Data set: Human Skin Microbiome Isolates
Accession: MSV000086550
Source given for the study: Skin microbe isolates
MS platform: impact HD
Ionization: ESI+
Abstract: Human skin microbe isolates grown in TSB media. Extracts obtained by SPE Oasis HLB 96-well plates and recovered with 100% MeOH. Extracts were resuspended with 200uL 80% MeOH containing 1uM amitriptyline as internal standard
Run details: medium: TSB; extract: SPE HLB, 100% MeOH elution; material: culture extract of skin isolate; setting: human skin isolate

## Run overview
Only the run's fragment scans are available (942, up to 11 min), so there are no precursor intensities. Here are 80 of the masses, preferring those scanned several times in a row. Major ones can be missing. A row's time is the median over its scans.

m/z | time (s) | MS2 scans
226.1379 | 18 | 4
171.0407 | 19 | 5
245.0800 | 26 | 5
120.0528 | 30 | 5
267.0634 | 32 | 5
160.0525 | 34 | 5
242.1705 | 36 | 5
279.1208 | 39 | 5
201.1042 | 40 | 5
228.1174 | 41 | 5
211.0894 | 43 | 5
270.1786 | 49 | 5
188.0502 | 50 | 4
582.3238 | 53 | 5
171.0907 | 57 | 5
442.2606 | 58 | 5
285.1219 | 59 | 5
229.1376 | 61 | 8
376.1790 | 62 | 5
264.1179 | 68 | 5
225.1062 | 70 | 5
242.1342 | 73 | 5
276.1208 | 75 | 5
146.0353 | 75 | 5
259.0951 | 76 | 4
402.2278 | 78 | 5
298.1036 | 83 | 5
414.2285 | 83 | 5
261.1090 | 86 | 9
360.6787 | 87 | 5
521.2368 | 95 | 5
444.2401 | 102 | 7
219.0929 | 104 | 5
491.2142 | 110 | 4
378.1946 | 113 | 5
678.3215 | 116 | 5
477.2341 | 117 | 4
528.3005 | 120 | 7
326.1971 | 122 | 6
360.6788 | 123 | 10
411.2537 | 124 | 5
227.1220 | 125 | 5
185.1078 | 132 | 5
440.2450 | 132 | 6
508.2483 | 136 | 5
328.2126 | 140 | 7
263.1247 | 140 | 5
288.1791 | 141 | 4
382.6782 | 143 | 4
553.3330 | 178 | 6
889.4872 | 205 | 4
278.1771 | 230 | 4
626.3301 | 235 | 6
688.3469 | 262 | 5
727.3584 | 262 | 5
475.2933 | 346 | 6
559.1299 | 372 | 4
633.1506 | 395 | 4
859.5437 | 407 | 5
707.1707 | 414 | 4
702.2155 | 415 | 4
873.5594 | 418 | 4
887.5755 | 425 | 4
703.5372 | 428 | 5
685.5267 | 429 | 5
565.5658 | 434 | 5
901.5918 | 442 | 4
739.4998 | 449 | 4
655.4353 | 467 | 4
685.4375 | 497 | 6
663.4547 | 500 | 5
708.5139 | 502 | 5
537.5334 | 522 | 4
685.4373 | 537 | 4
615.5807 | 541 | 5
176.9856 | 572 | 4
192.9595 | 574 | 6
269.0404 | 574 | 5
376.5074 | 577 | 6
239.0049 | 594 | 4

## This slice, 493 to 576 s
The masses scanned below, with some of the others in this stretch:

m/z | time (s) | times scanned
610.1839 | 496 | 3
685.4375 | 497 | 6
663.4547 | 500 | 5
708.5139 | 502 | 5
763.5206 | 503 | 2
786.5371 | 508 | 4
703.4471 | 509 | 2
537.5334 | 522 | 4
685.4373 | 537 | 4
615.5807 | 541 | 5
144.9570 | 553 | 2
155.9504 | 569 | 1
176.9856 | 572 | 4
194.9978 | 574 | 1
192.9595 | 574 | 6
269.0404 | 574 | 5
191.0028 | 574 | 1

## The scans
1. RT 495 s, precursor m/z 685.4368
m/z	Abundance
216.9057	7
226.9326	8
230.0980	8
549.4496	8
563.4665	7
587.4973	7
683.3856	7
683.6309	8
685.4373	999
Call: The ion is C42H63NaO4P+. This ion alone may not settle the call.

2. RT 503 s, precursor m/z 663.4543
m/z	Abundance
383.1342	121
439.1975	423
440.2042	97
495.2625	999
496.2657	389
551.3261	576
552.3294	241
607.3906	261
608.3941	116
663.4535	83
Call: The ion is C42H64O4P+. A better scan would help confirm this.

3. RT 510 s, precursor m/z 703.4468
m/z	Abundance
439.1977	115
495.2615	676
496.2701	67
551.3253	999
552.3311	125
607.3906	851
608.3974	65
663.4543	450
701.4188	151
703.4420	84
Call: Ion formula probably C42H65NaO5P+.
Annotated peaks: 703.4420 C42H65NaO5P+ precursor | 663.4543 C42H64O4P+ (loss of HNaO) | 551.3253 C32H49NaO4P+

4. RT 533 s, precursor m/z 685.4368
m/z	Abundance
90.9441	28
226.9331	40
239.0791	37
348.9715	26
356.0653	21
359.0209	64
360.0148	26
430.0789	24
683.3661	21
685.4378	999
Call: The ion is C42H63NaO4P+. This ion alone may not settle the call.

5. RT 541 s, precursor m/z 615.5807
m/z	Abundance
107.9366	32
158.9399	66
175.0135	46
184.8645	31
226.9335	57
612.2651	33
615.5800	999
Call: Likely inorganic or metal-containing ion.

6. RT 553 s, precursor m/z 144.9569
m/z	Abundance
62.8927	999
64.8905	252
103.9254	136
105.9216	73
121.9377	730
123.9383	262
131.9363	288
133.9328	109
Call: Likely inorganic or metal-containing ion.

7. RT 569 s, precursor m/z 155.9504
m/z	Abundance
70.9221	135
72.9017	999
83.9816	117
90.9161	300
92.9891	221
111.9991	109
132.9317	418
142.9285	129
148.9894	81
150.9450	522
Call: Likely inorganic or metal-containing ion.

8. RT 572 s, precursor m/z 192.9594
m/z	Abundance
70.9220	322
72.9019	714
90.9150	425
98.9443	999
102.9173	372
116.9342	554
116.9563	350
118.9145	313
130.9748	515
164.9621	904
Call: Likely inorganic or metal-containing ion.

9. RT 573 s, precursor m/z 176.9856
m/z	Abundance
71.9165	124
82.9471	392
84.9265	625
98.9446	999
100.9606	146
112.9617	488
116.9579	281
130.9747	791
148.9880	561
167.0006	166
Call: Likely inorganic or metal-containing ion.

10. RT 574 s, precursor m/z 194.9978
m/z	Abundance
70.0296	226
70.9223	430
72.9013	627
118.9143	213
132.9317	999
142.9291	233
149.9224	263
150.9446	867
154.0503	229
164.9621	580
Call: Likely inorganic or metal-containing ion.

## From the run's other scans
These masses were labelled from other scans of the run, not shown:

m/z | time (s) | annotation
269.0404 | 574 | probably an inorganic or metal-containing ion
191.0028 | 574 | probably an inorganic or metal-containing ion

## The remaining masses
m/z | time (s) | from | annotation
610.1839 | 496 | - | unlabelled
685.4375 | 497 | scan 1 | probably C42H63NaO4P+
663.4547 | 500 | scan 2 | probably C42H64O4P+
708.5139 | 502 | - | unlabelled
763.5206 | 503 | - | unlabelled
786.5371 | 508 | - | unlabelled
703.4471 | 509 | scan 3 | tentatively C42H65NaO5P+
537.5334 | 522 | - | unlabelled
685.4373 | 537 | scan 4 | probably C42H63NaO4P+
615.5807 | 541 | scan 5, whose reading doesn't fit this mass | unlabelled
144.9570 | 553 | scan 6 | probably an inorganic or metal-containing ion
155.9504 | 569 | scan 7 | probably an inorganic or metal-containing ion
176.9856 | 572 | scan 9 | probably an inorganic or metal-containing ion
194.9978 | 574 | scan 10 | probably an inorganic or metal-containing ion
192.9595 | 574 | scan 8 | probably an inorganic or metal-containing ion